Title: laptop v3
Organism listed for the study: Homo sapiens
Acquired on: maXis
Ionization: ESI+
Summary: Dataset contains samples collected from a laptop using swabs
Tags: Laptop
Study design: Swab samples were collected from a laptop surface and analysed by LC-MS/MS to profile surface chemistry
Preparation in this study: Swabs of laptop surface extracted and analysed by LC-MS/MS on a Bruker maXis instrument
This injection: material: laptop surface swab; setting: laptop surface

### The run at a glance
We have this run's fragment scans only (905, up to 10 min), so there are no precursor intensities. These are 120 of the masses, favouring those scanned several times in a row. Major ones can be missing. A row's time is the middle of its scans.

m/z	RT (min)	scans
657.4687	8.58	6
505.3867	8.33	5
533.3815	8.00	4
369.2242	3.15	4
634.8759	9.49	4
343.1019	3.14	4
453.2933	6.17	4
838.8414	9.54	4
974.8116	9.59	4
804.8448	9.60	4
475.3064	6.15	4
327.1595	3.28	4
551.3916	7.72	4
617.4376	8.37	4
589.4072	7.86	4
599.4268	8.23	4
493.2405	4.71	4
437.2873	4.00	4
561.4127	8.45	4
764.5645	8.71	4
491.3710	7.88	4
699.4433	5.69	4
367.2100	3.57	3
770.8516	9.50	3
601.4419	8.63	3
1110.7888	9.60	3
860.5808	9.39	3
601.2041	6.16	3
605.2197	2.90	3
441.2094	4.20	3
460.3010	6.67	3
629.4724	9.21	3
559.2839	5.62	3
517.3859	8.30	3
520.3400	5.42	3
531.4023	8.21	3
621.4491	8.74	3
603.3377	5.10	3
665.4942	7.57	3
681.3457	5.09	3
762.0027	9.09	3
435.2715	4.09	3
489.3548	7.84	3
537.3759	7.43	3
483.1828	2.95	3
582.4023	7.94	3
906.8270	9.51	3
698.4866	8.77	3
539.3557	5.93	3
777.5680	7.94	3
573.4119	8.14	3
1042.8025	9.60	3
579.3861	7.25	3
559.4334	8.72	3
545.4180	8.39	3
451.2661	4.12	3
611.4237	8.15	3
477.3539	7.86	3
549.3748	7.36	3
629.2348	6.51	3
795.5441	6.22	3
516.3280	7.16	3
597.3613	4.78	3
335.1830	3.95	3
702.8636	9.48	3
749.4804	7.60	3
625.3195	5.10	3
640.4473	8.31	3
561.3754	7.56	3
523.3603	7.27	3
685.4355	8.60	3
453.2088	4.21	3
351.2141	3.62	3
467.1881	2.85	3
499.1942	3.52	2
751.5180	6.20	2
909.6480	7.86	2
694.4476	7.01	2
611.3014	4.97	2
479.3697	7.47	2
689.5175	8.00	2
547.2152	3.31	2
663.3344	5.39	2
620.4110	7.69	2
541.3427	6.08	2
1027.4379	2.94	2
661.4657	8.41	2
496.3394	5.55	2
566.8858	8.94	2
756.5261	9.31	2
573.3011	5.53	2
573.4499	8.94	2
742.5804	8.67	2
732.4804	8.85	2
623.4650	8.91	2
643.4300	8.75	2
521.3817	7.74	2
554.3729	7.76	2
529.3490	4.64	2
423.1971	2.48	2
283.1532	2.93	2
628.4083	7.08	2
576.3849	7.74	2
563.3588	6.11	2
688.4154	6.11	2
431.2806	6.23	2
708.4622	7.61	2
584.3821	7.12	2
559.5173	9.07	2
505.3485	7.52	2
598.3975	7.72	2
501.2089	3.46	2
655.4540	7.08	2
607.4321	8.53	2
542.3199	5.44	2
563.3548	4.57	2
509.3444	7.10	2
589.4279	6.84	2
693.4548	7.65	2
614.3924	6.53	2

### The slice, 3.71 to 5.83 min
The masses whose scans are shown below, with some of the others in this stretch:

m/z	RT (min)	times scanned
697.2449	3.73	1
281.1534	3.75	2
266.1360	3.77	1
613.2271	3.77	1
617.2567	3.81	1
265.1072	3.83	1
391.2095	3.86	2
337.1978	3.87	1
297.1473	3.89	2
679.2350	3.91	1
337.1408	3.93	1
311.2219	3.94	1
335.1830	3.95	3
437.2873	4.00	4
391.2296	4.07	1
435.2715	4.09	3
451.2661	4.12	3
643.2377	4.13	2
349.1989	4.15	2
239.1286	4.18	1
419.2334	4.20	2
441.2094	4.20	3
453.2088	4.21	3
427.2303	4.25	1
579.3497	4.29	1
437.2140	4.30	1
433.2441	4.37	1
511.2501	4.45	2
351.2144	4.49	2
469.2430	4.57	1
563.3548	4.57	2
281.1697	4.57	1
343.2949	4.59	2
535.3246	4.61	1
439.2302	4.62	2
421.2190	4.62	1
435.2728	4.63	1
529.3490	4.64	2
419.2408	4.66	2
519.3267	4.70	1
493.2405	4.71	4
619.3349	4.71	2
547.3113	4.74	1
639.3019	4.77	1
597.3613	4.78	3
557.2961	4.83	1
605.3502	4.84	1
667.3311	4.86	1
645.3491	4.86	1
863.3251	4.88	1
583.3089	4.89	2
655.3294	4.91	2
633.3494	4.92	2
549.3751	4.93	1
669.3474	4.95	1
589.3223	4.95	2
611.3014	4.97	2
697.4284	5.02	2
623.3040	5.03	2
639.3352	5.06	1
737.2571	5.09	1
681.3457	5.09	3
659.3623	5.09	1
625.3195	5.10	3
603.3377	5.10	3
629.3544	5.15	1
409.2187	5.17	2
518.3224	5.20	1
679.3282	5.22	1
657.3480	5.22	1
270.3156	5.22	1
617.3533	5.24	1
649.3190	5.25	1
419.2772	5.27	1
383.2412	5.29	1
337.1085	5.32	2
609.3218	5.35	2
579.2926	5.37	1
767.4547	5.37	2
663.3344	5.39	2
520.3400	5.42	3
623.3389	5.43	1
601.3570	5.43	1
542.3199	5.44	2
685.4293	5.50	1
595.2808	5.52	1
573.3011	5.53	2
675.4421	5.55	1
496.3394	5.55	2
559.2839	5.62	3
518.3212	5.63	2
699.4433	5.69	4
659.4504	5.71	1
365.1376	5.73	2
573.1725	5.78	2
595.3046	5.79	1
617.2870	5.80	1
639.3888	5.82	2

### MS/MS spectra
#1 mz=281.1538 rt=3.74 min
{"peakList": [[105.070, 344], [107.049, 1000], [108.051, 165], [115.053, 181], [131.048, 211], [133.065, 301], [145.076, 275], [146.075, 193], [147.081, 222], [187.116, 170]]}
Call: Tentative composition C19H21O2+. Much of the strong signal is not assigned to this ion.

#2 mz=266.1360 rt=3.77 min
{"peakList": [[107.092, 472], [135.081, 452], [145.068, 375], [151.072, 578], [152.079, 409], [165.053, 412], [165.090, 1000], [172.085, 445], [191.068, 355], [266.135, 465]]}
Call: Unknown.

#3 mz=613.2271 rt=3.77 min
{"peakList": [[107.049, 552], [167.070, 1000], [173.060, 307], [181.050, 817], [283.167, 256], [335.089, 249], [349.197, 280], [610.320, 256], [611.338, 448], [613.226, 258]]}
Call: Tentative composition C32H37O12+. Likely class: Furanoid lignans.

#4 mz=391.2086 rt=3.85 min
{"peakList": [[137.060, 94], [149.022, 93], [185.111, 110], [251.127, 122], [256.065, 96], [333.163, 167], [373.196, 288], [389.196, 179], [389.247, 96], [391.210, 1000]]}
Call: Tentative composition C20H32NaO6+.

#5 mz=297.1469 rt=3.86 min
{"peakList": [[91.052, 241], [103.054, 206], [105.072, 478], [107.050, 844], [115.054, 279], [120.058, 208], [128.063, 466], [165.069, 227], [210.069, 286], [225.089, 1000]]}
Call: Tentative composition C19H21O3+. A better scan would help confirm this.

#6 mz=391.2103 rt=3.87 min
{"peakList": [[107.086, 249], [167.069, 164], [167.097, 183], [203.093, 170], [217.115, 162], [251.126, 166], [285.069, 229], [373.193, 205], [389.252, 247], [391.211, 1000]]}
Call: Tentative composition C20H32NaO6+. A better scan would help confirm this.

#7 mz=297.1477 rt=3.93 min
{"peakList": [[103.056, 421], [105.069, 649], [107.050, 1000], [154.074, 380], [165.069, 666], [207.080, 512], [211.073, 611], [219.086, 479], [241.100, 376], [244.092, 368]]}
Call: Likely formula C19H20O3 ([M+H]+, ion C19H21O3+). Much of the strong signal is not assigned to this ion.

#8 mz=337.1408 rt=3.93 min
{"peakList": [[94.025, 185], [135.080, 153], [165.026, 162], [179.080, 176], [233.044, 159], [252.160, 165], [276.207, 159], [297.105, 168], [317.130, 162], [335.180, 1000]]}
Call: Tentative composition C19H22NaO4+. Much of the strong signal is not assigned to this ion.

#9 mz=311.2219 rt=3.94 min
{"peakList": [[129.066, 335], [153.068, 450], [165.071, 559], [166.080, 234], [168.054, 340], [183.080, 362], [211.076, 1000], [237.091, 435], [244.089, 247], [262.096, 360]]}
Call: Tentative composition C18H31O4+. This spectrum alone may not be enough to confirm it. Much of the strong signal is not assigned to this ion.

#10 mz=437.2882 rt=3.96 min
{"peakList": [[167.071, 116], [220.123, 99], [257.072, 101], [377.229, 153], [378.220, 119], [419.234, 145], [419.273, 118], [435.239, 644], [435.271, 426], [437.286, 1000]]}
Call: No confident match or formula.

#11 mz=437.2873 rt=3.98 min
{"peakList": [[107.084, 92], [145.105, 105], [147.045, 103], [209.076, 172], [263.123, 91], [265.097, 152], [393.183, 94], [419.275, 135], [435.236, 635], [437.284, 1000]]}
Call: Losses from the precursor: H2O to 419.275.

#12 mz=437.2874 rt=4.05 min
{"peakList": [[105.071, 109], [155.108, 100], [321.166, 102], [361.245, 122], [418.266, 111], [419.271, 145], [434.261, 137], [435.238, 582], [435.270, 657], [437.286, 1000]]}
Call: No annotation.

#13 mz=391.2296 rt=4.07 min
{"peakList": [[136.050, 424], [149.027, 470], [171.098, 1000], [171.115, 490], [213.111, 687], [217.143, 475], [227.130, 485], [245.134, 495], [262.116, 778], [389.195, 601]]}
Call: Tentative composition C20H33F2O5+. A better scan would help confirm this.

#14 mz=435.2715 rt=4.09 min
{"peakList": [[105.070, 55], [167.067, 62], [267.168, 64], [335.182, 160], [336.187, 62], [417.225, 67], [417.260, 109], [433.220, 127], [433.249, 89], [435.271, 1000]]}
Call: Losses from the precursor: H2O to 417.260. Fragments with one fitting formula: 105.070 C8H9+.

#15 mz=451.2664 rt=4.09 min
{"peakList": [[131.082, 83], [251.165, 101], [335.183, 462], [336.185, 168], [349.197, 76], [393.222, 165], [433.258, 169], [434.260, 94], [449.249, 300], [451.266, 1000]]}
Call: Tentative composition C23H40NaO7+.

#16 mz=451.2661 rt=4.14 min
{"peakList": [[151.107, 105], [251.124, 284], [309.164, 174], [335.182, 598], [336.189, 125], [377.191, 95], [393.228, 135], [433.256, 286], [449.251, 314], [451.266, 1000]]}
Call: Losses from the precursor: H2O to 433.256. Fragments with one fitting formula: 151.107 C5H15N2O3+. Candidate ion formulas, none certain: C21H35N6O5+, score 0.10.

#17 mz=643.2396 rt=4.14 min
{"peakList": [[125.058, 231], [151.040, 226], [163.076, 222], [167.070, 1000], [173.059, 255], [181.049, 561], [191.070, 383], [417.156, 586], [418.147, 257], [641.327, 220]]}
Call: Tentative composition C33H39O13+.

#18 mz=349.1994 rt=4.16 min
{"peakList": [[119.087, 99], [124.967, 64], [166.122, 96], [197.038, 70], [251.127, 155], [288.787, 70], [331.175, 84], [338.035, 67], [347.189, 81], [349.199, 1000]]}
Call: Tentative composition C20H29O5+. A better scan would help confirm this.

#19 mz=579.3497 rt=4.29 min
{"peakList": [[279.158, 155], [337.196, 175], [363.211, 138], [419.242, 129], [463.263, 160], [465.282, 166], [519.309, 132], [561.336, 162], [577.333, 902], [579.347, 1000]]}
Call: Not annotated.

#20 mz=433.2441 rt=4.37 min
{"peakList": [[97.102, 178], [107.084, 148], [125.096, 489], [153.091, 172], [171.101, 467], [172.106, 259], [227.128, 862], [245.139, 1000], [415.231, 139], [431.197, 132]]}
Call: Tentative composition C21H37O9+.

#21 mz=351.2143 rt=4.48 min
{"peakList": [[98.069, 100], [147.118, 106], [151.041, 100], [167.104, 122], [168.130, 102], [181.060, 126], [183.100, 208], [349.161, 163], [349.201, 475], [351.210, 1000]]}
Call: Fragments with one fitting formula: 147.118 C11H15+.

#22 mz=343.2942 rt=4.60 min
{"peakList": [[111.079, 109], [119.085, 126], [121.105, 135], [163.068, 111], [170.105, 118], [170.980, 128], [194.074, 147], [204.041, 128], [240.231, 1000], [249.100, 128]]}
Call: Tentative composition C19H39N2O3+.

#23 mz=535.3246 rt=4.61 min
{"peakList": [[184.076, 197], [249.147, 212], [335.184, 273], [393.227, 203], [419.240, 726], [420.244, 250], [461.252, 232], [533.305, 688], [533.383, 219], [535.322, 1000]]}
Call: Not annotated.

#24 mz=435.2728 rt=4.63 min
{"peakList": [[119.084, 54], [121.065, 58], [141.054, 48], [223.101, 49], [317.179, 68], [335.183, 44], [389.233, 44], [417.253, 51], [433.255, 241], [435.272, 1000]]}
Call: Losses from the precursor: C2H6O to 389.233.

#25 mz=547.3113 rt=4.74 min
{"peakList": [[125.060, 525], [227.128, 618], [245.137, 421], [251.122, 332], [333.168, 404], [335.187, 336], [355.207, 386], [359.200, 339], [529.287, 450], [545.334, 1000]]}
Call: Fragments with one fitting formula: 125.060 C7H9O2+.

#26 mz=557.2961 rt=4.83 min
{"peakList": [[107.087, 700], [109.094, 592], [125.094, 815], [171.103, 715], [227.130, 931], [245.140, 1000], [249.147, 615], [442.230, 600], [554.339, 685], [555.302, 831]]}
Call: Tentative composition C28H45O11+. Another ion of the same compound would help confirm this. Much of the strong signal is not assigned to this ion.

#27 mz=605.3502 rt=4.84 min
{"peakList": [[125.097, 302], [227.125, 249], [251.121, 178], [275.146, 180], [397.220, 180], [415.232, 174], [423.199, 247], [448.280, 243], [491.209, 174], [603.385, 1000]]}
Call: No annotation.

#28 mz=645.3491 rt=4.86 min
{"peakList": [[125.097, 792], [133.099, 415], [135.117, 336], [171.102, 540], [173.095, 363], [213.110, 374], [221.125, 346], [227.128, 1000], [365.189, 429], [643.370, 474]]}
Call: Fragments with one fitting formula: 171.102 C9H15O3+, 135.117 C10H15+, 125.097 C8H13O+.

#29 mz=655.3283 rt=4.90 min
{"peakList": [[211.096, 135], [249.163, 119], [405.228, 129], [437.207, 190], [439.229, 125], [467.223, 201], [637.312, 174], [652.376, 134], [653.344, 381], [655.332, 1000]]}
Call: Unknown.

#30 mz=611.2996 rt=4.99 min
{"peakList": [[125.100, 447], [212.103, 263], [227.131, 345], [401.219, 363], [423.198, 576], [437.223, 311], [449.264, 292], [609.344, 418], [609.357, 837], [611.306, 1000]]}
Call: The ion is C29H48NaO12+. A better scan would help confirm this.

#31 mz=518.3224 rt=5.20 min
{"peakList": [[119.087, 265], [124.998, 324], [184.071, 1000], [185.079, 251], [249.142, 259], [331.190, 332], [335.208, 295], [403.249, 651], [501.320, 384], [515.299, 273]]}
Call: Tentative composition C26H49NO7P+. A better scan would help confirm this.

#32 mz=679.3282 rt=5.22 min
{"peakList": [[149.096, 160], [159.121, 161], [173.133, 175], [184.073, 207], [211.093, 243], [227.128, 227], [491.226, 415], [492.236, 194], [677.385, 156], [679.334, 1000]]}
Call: Fragments with one fitting formula: 173.133 C13H17+.

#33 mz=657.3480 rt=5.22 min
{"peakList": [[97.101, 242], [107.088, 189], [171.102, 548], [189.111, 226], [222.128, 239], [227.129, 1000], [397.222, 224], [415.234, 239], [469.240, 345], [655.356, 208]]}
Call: Fragments with one fitting formula: 97.101 C7H13+.

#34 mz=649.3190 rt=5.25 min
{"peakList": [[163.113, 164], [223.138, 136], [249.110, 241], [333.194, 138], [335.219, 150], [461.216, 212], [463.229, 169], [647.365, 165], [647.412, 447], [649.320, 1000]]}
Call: Fragments with one fitting formula: 163.113 C11H15O+.

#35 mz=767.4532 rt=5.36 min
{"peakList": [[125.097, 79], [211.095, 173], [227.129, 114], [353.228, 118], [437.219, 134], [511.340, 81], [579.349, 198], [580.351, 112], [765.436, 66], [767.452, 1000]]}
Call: Not annotated.

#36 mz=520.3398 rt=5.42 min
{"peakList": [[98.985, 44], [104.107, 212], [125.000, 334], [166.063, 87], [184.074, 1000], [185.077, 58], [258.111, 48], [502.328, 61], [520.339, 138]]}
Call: LPC 18:2, C26H50NO7P, [M+H]+; lysophosphatidylcholine by its class-specific fragments.

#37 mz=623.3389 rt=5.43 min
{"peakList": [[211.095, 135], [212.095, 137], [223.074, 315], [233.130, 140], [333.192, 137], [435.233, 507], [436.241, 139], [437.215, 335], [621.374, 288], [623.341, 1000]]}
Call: Tentative composition C31H52NaO11+. This spectrum alone may not be enough to confirm it.

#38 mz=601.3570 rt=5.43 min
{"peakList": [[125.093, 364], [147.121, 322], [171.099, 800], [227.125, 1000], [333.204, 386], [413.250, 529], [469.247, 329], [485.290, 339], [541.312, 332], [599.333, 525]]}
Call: Unassigned.

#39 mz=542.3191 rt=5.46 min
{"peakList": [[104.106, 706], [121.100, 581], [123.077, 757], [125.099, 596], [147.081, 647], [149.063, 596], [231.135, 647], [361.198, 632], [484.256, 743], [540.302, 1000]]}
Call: Comes out with scan 36, and the two masses fit one molecule, C26H50NO7P, as [M+H]+ there and [M+Na]+ here. That would make the ion C26H50NNaO7P+.

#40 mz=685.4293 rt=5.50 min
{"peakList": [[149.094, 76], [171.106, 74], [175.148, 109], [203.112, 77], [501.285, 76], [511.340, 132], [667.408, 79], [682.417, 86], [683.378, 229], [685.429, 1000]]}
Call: Unknown.

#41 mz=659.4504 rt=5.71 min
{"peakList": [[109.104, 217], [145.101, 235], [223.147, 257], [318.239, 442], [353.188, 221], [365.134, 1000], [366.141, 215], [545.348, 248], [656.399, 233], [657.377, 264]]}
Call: Fragments with one fitting formula: 145.101 C11H13+.

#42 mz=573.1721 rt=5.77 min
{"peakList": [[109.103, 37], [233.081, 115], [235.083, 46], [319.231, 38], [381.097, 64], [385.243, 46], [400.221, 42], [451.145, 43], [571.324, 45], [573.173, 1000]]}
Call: No confident match or formula.

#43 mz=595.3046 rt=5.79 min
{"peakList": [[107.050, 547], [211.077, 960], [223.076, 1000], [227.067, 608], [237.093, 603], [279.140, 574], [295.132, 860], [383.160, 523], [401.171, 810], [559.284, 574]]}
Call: Losses from the precursor: 2 H2O to 559.284. Fragments with one fitting formula: 107.050 C7H7O+.

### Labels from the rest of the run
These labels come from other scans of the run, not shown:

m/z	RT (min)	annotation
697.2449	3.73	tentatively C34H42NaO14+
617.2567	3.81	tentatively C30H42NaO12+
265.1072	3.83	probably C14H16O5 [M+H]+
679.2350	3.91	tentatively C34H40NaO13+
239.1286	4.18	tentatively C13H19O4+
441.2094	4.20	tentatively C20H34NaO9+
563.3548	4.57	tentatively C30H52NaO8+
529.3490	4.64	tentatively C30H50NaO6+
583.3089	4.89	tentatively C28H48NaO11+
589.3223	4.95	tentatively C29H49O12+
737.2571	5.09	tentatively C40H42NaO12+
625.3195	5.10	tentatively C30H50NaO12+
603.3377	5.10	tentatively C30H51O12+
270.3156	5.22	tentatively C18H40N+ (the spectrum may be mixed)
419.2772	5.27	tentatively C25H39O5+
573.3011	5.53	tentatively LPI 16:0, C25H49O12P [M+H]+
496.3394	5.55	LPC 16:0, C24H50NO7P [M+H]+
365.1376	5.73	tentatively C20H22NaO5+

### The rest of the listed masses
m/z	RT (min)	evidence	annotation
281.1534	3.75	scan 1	tentatively C19H21O2+ (the spectrum may be mixed)
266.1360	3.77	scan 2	unassigned
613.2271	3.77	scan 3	tentatively C32H37O12+
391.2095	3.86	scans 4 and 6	tentatively C20H32NaO6+
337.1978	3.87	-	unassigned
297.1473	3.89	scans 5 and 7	probably C19H20O3 [M+H]+ (the spectrum may be mixed)
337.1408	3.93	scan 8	tentatively C19H22NaO4+ (the spectrum may be mixed)
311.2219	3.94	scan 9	tentatively C18H31O4+ (the spectrum may be mixed)
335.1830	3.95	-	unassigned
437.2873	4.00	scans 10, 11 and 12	unassigned
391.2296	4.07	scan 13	tentatively C20H33F2O5+
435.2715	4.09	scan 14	unassigned
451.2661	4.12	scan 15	tentatively C23H40NaO7+
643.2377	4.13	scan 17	tentatively C33H39O13+
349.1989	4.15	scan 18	tentatively C20H29O5+
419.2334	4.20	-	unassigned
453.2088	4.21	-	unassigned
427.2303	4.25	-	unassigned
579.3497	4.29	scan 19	unassigned
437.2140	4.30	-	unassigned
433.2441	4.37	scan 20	tentatively C21H37O9+
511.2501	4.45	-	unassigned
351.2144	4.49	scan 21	unassigned
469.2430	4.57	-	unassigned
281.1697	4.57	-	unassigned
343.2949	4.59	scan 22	tentatively C19H39N2O3+
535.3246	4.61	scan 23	unassigned
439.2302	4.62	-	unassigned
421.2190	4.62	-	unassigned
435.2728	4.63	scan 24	unassigned
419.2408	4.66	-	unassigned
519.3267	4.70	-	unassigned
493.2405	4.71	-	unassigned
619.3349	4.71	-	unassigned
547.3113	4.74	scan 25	unassigned
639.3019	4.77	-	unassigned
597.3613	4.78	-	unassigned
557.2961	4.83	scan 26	tentatively C28H45O11+ (the spectrum may be mixed)
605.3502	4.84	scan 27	unassigned
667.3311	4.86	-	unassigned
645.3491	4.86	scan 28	unassigned
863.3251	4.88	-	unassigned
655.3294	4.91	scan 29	unassigned
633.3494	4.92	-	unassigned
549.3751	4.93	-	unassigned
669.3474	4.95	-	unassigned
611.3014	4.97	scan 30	probably C29H48NaO12+
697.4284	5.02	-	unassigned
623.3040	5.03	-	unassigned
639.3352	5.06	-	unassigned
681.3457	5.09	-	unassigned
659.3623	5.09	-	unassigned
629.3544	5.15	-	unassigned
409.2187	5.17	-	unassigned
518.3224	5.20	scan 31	tentatively C26H49NO7P+
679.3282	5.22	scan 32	unassigned
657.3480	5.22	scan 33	unassigned
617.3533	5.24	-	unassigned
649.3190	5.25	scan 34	unassigned
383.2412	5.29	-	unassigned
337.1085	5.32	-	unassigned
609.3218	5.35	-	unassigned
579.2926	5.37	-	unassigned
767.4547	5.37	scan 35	unassigned
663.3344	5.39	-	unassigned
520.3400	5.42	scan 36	LPC 18:2, C26H50NO7P [M+H]+
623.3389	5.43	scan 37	tentatively C31H52NaO11+
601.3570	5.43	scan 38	unassigned
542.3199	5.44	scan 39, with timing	probably [M+Na]+ of the molecule that gives 520.3400 (LPC 18:2)
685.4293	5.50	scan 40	unassigned
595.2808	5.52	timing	probably [M+Na]+ of the molecule that gives 573.3011 (tentatively LPI 16:0)
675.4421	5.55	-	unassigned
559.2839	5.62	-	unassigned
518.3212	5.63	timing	probably [M+Na]+ of the molecule that gives 496.3394 (LPC 16:0)
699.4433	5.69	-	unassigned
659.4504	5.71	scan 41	unassigned
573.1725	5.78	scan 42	unassigned
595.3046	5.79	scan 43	unassigned
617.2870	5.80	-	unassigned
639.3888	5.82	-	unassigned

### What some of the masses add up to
- At 5.42 min, 2 masses probably come from one molecule, LPC 18:2 (C26H50NO7P): 520.3400 [M+H]+ and 542.3199 [M+Na]+.
- At 5.53 min, 2 masses probably come from one molecule, tentatively LPI 16:0 (C25H49O12P): 573.3011 [M+H]+ and 595.2808 [M+Na]+.
- At 5.55 min, 2 masses probably come from one molecule, LPC 16:0 (C24H50NO7P): 496.3394 [M+H]+ and 518.3212 [M+Na]+.